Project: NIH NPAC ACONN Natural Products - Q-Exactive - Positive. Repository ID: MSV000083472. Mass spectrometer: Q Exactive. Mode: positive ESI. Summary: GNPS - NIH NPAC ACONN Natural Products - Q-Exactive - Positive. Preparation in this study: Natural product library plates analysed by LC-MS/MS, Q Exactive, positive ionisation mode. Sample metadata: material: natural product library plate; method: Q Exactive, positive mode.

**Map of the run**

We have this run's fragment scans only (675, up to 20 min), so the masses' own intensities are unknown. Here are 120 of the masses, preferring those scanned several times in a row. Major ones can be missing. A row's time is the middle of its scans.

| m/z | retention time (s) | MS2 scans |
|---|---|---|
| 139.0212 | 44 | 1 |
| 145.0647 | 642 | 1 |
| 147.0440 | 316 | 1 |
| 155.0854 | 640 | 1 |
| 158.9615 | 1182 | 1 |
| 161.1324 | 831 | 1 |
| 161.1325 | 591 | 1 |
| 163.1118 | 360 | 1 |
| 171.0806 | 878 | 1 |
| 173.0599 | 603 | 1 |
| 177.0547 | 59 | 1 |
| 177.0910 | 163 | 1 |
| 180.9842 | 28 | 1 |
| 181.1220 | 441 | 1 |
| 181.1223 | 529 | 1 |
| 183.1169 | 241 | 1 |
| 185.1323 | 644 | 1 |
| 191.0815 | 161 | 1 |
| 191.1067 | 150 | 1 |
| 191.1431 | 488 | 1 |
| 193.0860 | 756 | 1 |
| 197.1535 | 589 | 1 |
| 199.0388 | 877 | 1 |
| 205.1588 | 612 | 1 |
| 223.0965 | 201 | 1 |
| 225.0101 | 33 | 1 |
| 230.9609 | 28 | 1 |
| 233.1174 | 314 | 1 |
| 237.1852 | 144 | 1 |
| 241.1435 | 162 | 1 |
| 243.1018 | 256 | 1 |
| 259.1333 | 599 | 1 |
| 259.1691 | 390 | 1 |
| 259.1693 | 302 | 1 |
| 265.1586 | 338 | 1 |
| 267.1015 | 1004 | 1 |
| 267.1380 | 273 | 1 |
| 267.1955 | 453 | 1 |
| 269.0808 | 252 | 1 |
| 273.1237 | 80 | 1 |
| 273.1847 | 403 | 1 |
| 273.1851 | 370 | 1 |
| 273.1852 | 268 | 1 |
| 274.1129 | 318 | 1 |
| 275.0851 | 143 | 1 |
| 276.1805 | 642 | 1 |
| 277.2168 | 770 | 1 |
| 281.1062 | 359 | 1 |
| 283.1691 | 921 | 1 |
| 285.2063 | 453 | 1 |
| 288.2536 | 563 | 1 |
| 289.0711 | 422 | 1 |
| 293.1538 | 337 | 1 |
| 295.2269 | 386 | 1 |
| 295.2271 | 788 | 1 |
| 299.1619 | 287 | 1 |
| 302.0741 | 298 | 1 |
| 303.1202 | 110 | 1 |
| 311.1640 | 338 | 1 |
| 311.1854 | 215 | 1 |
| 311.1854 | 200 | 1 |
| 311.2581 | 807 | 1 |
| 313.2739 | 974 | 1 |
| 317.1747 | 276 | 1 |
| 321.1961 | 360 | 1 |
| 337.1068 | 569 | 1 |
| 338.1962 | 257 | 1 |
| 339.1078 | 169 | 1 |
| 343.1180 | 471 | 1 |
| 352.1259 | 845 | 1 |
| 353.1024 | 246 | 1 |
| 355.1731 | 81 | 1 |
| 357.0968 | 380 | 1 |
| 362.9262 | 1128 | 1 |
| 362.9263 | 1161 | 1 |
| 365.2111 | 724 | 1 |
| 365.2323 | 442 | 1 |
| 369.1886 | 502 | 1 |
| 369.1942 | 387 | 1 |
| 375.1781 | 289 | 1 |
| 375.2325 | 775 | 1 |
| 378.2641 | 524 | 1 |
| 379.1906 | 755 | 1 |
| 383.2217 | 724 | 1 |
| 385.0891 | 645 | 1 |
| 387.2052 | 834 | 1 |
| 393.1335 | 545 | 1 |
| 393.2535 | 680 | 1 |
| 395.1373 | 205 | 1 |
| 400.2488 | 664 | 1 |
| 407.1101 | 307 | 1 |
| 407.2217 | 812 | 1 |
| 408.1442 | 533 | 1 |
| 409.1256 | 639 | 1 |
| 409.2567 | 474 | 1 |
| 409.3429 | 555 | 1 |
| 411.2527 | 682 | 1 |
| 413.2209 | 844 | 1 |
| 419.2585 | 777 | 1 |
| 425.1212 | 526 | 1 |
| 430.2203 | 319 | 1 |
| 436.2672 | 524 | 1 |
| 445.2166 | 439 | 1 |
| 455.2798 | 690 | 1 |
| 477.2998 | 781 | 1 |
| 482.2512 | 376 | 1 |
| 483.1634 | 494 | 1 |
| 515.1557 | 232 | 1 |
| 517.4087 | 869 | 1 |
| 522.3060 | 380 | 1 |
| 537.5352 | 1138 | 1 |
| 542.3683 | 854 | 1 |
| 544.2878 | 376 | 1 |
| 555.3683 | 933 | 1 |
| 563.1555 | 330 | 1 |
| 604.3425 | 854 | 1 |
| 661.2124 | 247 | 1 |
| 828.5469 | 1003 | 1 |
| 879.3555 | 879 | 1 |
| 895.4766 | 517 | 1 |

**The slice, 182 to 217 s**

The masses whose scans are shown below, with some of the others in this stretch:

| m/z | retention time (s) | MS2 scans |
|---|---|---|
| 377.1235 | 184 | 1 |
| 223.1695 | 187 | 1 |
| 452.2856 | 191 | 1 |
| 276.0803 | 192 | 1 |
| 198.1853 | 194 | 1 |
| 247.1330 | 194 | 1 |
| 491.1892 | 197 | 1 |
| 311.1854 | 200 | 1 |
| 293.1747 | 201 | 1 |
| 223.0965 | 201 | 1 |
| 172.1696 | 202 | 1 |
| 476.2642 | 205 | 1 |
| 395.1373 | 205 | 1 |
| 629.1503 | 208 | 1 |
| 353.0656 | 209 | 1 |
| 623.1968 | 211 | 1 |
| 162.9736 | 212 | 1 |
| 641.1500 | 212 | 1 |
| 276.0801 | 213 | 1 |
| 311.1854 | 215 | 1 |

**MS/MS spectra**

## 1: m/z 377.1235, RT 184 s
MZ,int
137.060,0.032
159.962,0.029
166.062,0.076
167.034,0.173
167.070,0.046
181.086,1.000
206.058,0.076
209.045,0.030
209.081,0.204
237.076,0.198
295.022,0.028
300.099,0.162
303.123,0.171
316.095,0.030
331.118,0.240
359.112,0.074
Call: C19H21O8+; most likely C19H20O8 as [M+H]+. No structure assigned.
Chance of each structure for C19H20O8 [M+H]+: 0.48 COc1cc(O)c2c(c1)OC(c1cc(OC)c(OC)c(OC)c1)C(O)C2=O; 0.52 not listed
Peak assignments: 167.034 C8H7O4+; 167.070 C9H11O3+; 181.086 C10H13O3+; 209.081 C11H13O4+; 237.076 C12H13O5+; 300.099 C17H16O5+•; 303.123 C17H19O5+ (loss of C2H2O3); 331.118 C18H19O6+ (loss of CH2O2); 359.112 C19H19O7+ (loss of H2O)

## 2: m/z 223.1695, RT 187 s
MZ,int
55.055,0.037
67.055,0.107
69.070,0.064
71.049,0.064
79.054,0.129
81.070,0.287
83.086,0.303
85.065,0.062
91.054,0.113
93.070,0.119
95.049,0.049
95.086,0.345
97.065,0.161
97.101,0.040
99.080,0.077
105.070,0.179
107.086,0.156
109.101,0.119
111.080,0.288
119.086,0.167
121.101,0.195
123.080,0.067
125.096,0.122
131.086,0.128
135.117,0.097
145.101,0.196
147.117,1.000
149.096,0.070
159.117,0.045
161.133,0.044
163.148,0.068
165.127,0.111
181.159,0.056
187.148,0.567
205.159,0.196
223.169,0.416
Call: Composition C14H23O2+; not identified further.
Peak assignments: 67.055 C5H7+; 69.070 C5H9+; 71.049 C4H7O+; 79.054 C6H7+; 81.070 C6H9+; 83.086 C6H11+; 85.065 C5H9O+; 91.054 C7H7+; 93.070 C7H9+; 95.049 C6H7O+; 95.086 C7H11+; 97.065 C6H9O+; 99.080 C6H11O+; 105.070 C8H9+; 107.086 C8H11+; 109.101 C8H13+; 111.080 C7H11O+; 119.086 C9H11+; 121.101 C9H13+; 123.080 C8H11O+; 125.096 C8H13O+ (loss of C6H10O); 135.117 C10H15+ (loss of C4H8O2); 145.101 C11H13+; 147.117 C11H15+ (loss of C3H8O2); 149.096 C10H13O+ (loss of C4H10O); 159.117 C12H15+; 161.133 C12H17+ (loss of C2H6O2); 163.148 C12H19+ (loss of C2H4O2); 165.127 C11H17O+ (loss of C3H6O); 181.159 C12H21O+ (loss of C2H2O); 187.148 C14H19+ (loss of 2 H2O); 205.159 C14H21O+ (loss of H2O); 223.169 C14H23O2+ precursor

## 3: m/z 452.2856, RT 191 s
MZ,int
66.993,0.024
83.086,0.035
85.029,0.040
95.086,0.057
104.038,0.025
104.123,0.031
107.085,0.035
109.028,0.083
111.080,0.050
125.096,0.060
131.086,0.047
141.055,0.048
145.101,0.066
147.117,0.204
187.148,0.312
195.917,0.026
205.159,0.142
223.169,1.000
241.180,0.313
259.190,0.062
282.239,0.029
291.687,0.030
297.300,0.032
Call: Formula C21H38O9, ion [M+NH4]+. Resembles 13-oxo-7-[3,4,5-trihydroxy-6-(methoxymethyl)oxan-2-yl]oxytetradecanoic acid (COCC1OC(OC(CCCCCC(C)=O)CCCCCC(=O)O)C(O)C(O)C1O) but not peak for peak; possibly an isomer. Chain isomers are possible.
Peak assignments: 83.086 C6H11+; 85.029 C4H5O2+; 95.086 C7H11+; 107.085 C8H11+; 109.028 C6H5O2+; 111.080 C7H11O+; 125.096 C8H13O+; 131.086 C10H11+; 141.055 C7H9O3+; 145.101 C11H13+; 147.117 C11H15+; 187.148 C14H19+; 205.159 C14H21O+; 223.169 C14H23O2+; 241.180 C14H25O3+; 259.190 C14H27O4+

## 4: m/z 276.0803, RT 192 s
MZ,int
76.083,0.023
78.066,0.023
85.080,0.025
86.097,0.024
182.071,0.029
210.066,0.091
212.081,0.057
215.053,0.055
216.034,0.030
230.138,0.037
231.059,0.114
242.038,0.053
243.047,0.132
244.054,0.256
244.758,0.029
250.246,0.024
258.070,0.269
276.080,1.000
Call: [M+H]+ of C13H13N3O2S. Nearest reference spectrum Collismycin A, C(=NO)c1nc(-c2ccccn2)cc(OC)c1SC; the fit is partial, so an isomer is as likely.
Peak assignments: 182.071 C11H8N3+ (loss of C2H6O2S); 210.066 C12H8N3O+; 212.081 C12H10N3O+ (loss of CH4OS); 231.059 C12H11N2OS+ (loss of CH3NO); 242.038 C12H8N3OS+; 243.047 C12H9N3OS+•; 244.054 C12H10N3OS+ (loss of CH4O); 258.070 C13H12N3OS+ (loss of H2O); 276.080 C13H14N3O2S+ precursor

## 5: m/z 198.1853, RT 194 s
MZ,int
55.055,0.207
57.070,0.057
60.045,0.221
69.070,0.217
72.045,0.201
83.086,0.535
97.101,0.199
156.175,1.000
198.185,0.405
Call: C12H24NO+; most likely C12H23NO as [M+H]+. No structure assigned.
Chance of each structure: 0.11 CCCCCC=CCCCNC(C)=O as [M+H]+ (in silico); 0.03 CC(=O)NCCCCCCCC(C)(C)O as [M+H-H2O]+ (in silico); 0.86 not listed
Peak assignments: 55.055 C4H7+; 57.070 C4H9+; 60.045 C2H6NO+; 69.070 C5H9+; 72.045 C3H6NO+; 83.086 C6H11+; 97.101 C7H13+; 156.175 C10H22N+ (loss of C2H2O); 198.185 C12H24NO+ precursor

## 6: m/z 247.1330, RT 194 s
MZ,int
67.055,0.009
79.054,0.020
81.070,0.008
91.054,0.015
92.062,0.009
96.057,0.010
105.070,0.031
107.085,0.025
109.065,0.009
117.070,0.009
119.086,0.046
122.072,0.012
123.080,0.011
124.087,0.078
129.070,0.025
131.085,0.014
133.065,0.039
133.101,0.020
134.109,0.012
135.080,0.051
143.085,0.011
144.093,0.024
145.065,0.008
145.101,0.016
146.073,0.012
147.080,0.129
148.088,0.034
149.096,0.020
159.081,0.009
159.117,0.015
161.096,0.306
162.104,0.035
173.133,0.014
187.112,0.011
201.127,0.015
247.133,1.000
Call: Composition C15H19O3+; not identified further.
Peak assignments: 79.054 C6H7+; 91.054 C7H7+; 105.070 C8H9+; 107.085 C8H11+; 119.086 C9H11+; 129.070 C10H9+; 131.085 C10H11+; 133.065 C9H9O+; 133.101 C10H13+; 135.080 C9H11O+; 145.101 C11H13+; 147.080 C10H11O+; 148.088 C10H12O+•; 149.096 C10H13O+ (loss of C5H6O2); 159.117 C12H15+ (loss of C3H4O3); 161.096 C11H13O+ (loss of C4H6O2); 162.104 C11H14O+•; 173.133 C13H17+ (loss of C2H2O3); 201.127 C14H17O+ (loss of CH2O2); 247.133 C15H19O3+ precursor

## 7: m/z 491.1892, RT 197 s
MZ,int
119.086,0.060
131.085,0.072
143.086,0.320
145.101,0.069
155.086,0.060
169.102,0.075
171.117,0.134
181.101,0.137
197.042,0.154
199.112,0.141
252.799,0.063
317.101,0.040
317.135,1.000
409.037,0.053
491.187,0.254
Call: C23H32NaO10+; most likely C23H32O10 as [M+Na]+. No structure assigned.
Chance of each structure for C23H32O10 [M+Na]+: 0.17 C=C(C(=O)OC1CC2(C)C(O)CCC(C=O)C2C(O)C1C(=C)C(=O)OC)C(O)COC(C)=O; 0.05 C=CC1(C)CC(OC(=O)C(=C)C(O)COC(C)=O)C(C(=C)C(=O)OC)C(O)C1C1(CO)CO1 (in silico); 0.78 not listed
Peak assignments: 119.086 C9H11+; 131.085 C10H11+; 143.086 C11H11+; 145.101 C11H13+; 155.086 C12H11+; 169.102 C13H13+; 171.117 C13H15+; 181.101 C14H13+; 197.042 C7H10NaO5+; 199.112 C14H15O+; 317.101 C15H18NaO6+; 317.135 C16H22NaO5+; 491.187 C23H32NaO10+ precursor

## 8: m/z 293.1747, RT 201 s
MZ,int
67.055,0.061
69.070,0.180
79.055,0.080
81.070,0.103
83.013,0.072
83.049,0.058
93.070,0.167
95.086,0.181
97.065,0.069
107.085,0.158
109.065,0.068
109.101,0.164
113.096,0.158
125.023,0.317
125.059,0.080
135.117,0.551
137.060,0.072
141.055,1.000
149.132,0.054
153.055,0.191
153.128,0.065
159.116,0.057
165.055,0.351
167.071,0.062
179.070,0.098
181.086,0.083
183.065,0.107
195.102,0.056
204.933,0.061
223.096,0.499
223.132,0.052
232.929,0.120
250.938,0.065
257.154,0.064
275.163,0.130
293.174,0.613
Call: Composition C17H25O4+; not identified further.
Peak assignments: 67.055 C5H7+; 69.070 C5H9+; 79.055 C6H7+; 81.070 C6H9+; 83.013 C4H3O2+; 83.049 C5H7O+; 93.070 C7H9+; 95.086 C7H11+; 97.065 C6H9O+; 107.085 C8H11+; 109.065 C7H9O+; 109.101 C8H13+; 113.096 C7H13O+; 125.023 C6H5O3+; 125.059 C7H9O2+; 135.117 C10H15+; 137.060 C8H9O2+; 141.055 C7H9O3+; 149.132 C11H17+; 153.055 C8H9O3+; 153.128 C10H17O+; 159.116 C12H15+; 165.055 C9H9O3+; 167.071 C9H11O3+; 179.070 C10H11O3+; 181.086 C10H13O3+; 183.065 C9H11O4+; 195.102 C11H15O3+ (loss of C6H10O); 223.096 C12H15O4+ (loss of C5H10); 223.132 C13H19O3+ (loss of C4H6O); 257.154 C17H21O2+ (loss of 2 H2O); 275.163 C17H23O3+ (loss of H2O); 293.174 C17H25O4+ precursor

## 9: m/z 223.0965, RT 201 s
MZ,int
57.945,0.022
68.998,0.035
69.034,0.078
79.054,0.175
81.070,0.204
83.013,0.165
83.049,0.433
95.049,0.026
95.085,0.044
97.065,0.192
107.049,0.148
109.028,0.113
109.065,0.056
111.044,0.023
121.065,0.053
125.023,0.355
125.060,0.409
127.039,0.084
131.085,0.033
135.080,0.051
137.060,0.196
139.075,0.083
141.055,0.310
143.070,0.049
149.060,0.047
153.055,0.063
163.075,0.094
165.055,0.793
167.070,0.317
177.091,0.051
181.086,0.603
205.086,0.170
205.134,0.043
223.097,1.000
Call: Composition C12H15O4+; not identified further.
Peak assignments: 68.998 C3HO2+; 69.034 C4H5O+; 79.054 C6H7+; 81.070 C6H9+; 83.013 C4H3O2+; 83.049 C5H7O+; 95.085 C7H11+; 97.065 C6H9O+; 107.049 C7H7O+; 109.028 C6H5O2+; 109.065 C7H9O+; 121.065 C8H9O+; 125.023 C6H5O3+ (loss of C6H10O); 125.060 C7H9O2+ (loss of C5H6O2); 127.039 C6H7O3+ (loss of C6H8O); 131.085 C10H11+ (loss of C2H4O4); 135.080 C9H11O+ (loss of C3H4O3); 137.060 C8H9O2+ (loss of C4H6O2); 139.075 C8H11O2+ (loss of C4H4O2); 141.055 C7H9O3+ (loss of C5H6O); 143.070 C7H11O3+ (loss of C5H4O); 149.060 C9H9O2+ (loss of C3H6O2); 153.055 C8H9O3+ (loss of C4H6O); 163.075 C10H11O2+ (loss of C2H4O2); 165.055 C9H9O3+ (loss of C3H6O); 167.070 C9H11O3+ (loss of C3H4O); 177.091 C11H13O2+ (loss of CH2O2); 181.086 C10H13O3+ (loss of C2H2O); 205.086 C12H13O3+ (loss of H2O); 223.097 C12H15O4+ precursor

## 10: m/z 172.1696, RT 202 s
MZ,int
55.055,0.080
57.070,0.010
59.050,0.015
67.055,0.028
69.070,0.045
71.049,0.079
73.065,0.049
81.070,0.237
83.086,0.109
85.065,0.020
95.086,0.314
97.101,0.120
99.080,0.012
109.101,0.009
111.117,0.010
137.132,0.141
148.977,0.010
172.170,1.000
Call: Composition C10H22NO+; not identified further.
Peak assignments: 55.055 C4H7+; 59.050 C3H7O+; 67.055 C5H7+; 69.070 C5H9+; 71.049 C4H7O+; 73.065 C4H9O+ (loss of C6H13N); 81.070 C6H9+; 83.086 C6H11+ (loss of C4H11NO); 85.065 C5H9O+ (loss of C5H13N); 95.086 C7H11+; 97.101 C7H13+ (loss of C3H9NO); 137.132 C10H17+ (loss of H2O + NH3); 172.170 C10H22NO+ precursor

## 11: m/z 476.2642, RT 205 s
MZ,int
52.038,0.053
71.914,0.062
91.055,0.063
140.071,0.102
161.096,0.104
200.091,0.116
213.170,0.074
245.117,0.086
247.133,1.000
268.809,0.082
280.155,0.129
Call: Ion formula probably C26H38NO7+.
Peak assignments: 91.055 C7H7+; 140.071 C7H10NO2+; 161.096 C11H13O+; 200.091 C9H14NO4+; 245.117 C15H17O3+; 247.133 C15H19O3+; 280.155 C15H22NO4+

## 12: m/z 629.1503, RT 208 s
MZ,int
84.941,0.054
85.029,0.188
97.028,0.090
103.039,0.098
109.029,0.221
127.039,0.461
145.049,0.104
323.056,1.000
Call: Tentatively CC(O)(CC(=O)O)CC(=O)OCC1OC(Oc2ccc3cc(Oc4ccc5ccc(=O)oc5c4)c(=O)oc3c2)C(O)C(O)C1O or a related isomer (C30H28O15, [M+H]+).
Peak assignments: 85.029 C4H5O2+; 97.028 C5H5O2+; 103.039 C4H7O3+; 109.029 C6H5O2+; 127.039 C6H7O3+; 145.049 C6H9O4+; 323.056 C18H11O6+

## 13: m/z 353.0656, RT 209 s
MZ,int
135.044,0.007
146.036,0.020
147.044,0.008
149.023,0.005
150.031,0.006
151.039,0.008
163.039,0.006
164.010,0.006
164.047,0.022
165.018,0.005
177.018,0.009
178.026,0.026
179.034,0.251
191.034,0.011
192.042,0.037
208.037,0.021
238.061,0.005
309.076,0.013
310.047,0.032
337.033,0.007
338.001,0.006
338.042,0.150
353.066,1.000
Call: [M+H]+ of Daphnoretin (C19H12O7); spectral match. COc1cc2cc(Oc3ccc4ccc(=O)oc4c3)c(=O)oc2cc1O.
Peak assignments: 177.018 C9H5O4+; 178.026 C9H6O4+•; 179.034 C9H7O4+; 191.034 C10H7O4+ (*c1cc2cc(OC)c(O)cc2oc1=O); 192.042 C10H8O4+•; 309.076 C18H13O5+ (loss of CO2); 310.047 C17H10O6+•; 338.042 C18H10O7+•; 353.066 C19H13O7+ precursor

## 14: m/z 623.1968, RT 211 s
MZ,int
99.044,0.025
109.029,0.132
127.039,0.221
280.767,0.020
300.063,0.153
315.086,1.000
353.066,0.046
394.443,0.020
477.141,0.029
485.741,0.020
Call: C29H35O15+; most likely C29H34O15 as [M+H]+. No structure assigned.
Peak assignments: 109.029 C6H5O2+; 127.039 C6H7O3+; 300.063 C16H12O6+•; 315.086 C17H15O6+; 353.066 C19H13O7+

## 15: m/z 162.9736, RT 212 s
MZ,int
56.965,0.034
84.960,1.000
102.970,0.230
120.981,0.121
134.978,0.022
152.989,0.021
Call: Likely inorganic or metal-containing ion.

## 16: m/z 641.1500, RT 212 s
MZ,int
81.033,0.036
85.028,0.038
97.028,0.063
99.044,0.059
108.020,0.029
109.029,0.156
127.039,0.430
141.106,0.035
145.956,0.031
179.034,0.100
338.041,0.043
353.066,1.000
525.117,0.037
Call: Ion formula probably C31H29O15+. Class: Coumarins and derivatives.
Peak assignments: 97.028 C5H5O2+; 99.044 C5H7O2+; 109.029 C6H5O2+; 127.039 C6H7O3+; 179.034 C9H7O4+; 353.066 C19H13O7+

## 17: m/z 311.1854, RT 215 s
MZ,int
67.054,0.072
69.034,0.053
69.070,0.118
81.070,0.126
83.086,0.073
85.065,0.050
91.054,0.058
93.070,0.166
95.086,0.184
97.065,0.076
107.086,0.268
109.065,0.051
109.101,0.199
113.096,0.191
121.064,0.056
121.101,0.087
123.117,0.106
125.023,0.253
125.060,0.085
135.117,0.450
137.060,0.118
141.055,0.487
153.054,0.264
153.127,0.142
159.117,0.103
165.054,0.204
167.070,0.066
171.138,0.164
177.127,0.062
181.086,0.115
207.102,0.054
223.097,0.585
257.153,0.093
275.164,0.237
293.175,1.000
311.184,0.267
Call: Composition C17H27O5+; not identified further.
Peak assignments: 67.054 C5H7+; 69.034 C4H5O+; 69.070 C5H9+; 81.070 C6H9+; 83.086 C6H11+; 85.065 C5H9O+; 91.054 C7H7+; 93.070 C7H9+; 95.086 C7H11+; 97.065 C6H9O+; 107.086 C8H11+; 109.065 C7H9O+; 109.101 C8H13+; 113.096 C7H13O+; 121.064 C8H9O+; 121.101 C9H13+; 123.117 C9H15+; 125.023 C6H5O3+; 125.060 C7H9O2+; 135.117 C10H15+; 137.060 C8H9O2+; 141.055 C7H9O3+; 153.054 C8H9O3+; 153.127 C10H17O+; 159.117 C12H15+; 165.054 C9H9O3+; 167.070 C9H11O3+; 171.138 C10H19O2+; 177.127 C12H17O+; 181.086 C10H13O3+; 207.102 C12H15O3+; 223.097 C12H15O4+ (loss of C5H12O); 257.153 C17H21O2+ (loss of 3 H2O); 275.164 C17H23O3+ (loss of 2 H2O); 293.175 C17H25O4+ (loss of H2O); 311.184 C17H27O5+ precursor

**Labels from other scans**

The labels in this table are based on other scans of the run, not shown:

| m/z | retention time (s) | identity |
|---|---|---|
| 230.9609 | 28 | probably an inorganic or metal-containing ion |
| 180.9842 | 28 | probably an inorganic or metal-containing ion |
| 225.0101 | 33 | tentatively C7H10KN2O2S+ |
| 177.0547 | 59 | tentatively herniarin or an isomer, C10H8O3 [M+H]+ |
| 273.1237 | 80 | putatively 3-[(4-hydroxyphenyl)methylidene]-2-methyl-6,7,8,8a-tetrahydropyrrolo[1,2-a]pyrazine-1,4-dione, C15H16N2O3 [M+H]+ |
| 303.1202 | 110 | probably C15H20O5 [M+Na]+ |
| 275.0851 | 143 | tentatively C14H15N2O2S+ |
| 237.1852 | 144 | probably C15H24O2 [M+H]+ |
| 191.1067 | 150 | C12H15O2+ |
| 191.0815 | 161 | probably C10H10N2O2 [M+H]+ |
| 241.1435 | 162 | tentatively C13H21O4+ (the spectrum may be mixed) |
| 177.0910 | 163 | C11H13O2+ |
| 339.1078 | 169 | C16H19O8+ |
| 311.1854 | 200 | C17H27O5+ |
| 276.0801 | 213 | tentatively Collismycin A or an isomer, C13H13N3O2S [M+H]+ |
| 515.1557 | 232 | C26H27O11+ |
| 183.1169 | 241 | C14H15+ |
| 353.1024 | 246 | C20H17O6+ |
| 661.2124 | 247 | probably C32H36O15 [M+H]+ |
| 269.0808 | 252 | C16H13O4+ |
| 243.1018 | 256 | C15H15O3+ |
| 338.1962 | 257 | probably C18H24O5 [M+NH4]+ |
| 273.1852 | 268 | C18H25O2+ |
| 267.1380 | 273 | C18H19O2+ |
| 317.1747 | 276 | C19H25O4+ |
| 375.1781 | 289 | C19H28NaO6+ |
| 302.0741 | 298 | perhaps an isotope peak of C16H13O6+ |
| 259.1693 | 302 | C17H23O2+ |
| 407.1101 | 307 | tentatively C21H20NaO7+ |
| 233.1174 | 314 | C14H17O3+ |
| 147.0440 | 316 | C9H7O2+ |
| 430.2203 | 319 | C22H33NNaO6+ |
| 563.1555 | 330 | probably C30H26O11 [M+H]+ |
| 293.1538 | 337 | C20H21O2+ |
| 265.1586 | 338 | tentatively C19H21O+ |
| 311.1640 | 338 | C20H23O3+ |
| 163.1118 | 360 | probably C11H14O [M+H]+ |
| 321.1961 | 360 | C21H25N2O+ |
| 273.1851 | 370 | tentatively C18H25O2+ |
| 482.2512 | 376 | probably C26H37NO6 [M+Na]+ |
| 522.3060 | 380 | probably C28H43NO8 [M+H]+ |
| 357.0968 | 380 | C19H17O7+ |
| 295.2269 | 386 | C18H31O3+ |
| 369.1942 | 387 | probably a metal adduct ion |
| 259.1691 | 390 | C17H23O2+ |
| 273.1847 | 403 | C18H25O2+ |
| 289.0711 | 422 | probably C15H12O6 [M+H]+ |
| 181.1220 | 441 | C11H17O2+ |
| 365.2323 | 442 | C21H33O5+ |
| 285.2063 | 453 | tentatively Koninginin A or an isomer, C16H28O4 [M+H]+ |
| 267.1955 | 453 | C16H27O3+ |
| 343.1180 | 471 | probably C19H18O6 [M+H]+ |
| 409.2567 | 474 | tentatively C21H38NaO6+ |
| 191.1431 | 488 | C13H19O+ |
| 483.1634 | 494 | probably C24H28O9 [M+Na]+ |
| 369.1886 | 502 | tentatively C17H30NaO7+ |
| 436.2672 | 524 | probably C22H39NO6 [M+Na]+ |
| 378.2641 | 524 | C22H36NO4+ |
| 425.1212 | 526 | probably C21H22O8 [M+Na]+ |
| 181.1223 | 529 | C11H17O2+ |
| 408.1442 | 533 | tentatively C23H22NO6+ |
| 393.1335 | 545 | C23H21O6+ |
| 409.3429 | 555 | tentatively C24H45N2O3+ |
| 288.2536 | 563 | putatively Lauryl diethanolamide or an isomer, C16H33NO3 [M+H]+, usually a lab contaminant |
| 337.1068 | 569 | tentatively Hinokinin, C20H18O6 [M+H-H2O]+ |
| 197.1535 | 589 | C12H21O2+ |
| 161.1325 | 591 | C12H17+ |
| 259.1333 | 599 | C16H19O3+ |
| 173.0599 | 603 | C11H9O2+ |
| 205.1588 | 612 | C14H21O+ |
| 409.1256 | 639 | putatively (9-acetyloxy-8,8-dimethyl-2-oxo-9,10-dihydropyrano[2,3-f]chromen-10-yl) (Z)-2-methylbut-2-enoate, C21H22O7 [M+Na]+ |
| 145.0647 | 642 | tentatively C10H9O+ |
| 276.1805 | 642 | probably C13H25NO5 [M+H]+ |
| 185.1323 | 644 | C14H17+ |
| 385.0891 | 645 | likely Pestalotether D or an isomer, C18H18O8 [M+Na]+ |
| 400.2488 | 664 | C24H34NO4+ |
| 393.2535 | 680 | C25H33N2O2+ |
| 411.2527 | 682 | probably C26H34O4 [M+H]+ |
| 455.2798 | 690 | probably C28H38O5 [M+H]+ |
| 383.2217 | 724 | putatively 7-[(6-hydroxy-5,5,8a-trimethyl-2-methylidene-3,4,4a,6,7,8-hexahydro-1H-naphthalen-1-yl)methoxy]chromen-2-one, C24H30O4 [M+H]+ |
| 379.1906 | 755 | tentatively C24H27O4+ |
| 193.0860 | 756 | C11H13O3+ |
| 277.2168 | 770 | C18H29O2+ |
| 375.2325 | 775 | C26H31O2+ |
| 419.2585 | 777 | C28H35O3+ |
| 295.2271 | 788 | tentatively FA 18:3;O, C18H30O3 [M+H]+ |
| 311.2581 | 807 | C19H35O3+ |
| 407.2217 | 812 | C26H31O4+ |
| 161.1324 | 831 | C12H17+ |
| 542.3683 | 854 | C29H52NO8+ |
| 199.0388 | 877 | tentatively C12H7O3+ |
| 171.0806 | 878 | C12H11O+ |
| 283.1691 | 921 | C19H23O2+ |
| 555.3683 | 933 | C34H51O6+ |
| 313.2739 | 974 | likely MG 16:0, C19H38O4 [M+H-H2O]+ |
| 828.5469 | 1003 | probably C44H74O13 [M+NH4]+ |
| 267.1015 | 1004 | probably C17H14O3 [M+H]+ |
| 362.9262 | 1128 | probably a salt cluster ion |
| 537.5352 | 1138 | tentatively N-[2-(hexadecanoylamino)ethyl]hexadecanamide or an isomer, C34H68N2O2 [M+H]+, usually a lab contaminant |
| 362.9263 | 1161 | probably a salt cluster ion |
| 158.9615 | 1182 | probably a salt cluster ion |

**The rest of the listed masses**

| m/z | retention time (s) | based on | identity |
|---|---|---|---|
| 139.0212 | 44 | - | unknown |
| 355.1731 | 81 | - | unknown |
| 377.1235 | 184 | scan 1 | probably C19H20O8 [M+H]+ |
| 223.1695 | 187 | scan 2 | C14H23O2+ |
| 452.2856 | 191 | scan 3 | tentatively 13-oxo-7-[3,4,5-trihydroxy-6-(methoxymethyl)oxan-2-yl]oxytetradecanoic acid or an isomer, C21H38O9 [M+NH4]+ |
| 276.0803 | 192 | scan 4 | tentatively Collismycin A or an isomer, C13H13N3O2S [M+H]+ |
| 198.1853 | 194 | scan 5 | probably C12H23NO [M+H]+ |
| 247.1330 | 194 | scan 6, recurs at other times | C15H19O3+ (perhaps background, or a peak's tail) |
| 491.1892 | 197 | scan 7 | probably C23H32O10 [M+Na]+ |
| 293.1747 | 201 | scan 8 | C17H25O4+ |
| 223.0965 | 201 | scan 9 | C12H15O4+ |
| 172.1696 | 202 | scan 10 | C10H22NO+ |
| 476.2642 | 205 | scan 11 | tentatively C26H38NO7+ |
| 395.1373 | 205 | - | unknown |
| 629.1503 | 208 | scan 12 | tentatively CC(O)(CC(=O)O)CC(=O)OCC1OC(Oc2ccc3cc(Oc4ccc5ccc(=O)oc5c4)c(=O)oc3c2)C(O)C(O)C1O or an isomer, C30H28O15 [M+H]+ |
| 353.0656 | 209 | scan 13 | putatively Daphnoretin, C19H12O7 [M+H]+ |
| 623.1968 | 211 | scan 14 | probably C29H34O15 [M+H]+ |
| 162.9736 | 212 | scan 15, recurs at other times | probably an inorganic or metal-containing ion (perhaps background, or a peak's tail) |
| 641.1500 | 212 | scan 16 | tentatively C31H29O15+ |
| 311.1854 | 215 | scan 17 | C17H27O5+ |
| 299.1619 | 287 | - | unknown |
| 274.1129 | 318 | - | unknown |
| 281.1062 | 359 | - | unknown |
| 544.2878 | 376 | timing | probably [M+Na]+ of the molecule that gives 522.3060 (C28H43NO8) |
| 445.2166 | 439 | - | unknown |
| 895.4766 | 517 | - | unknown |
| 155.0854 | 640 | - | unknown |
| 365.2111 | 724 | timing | probably [M+H-H2O]+ of the molecule that gives 383.2217 (C24H30O4) |
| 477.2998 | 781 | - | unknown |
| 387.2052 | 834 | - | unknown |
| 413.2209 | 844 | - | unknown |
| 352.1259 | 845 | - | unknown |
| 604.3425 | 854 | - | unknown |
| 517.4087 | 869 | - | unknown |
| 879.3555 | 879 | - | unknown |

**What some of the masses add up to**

- At 380 s, 2 masses probably come from one molecule, C28H43NO8: 522.3060 [M+H]+ and 544.2878 [M+Na]+.
- At 724 s, 2 masses probably come from one molecule, putatively 7-[(6-hydroxy-5,5,8a-trimethyl-2-methylidene-3,4,4a,6,7,8-hexahydro-1H-naphthalen-1-yl)methoxy]chromen-2-one (C24H30O4): 383.2217 [M+H]+ and 365.2111 [M+H-H2O]+.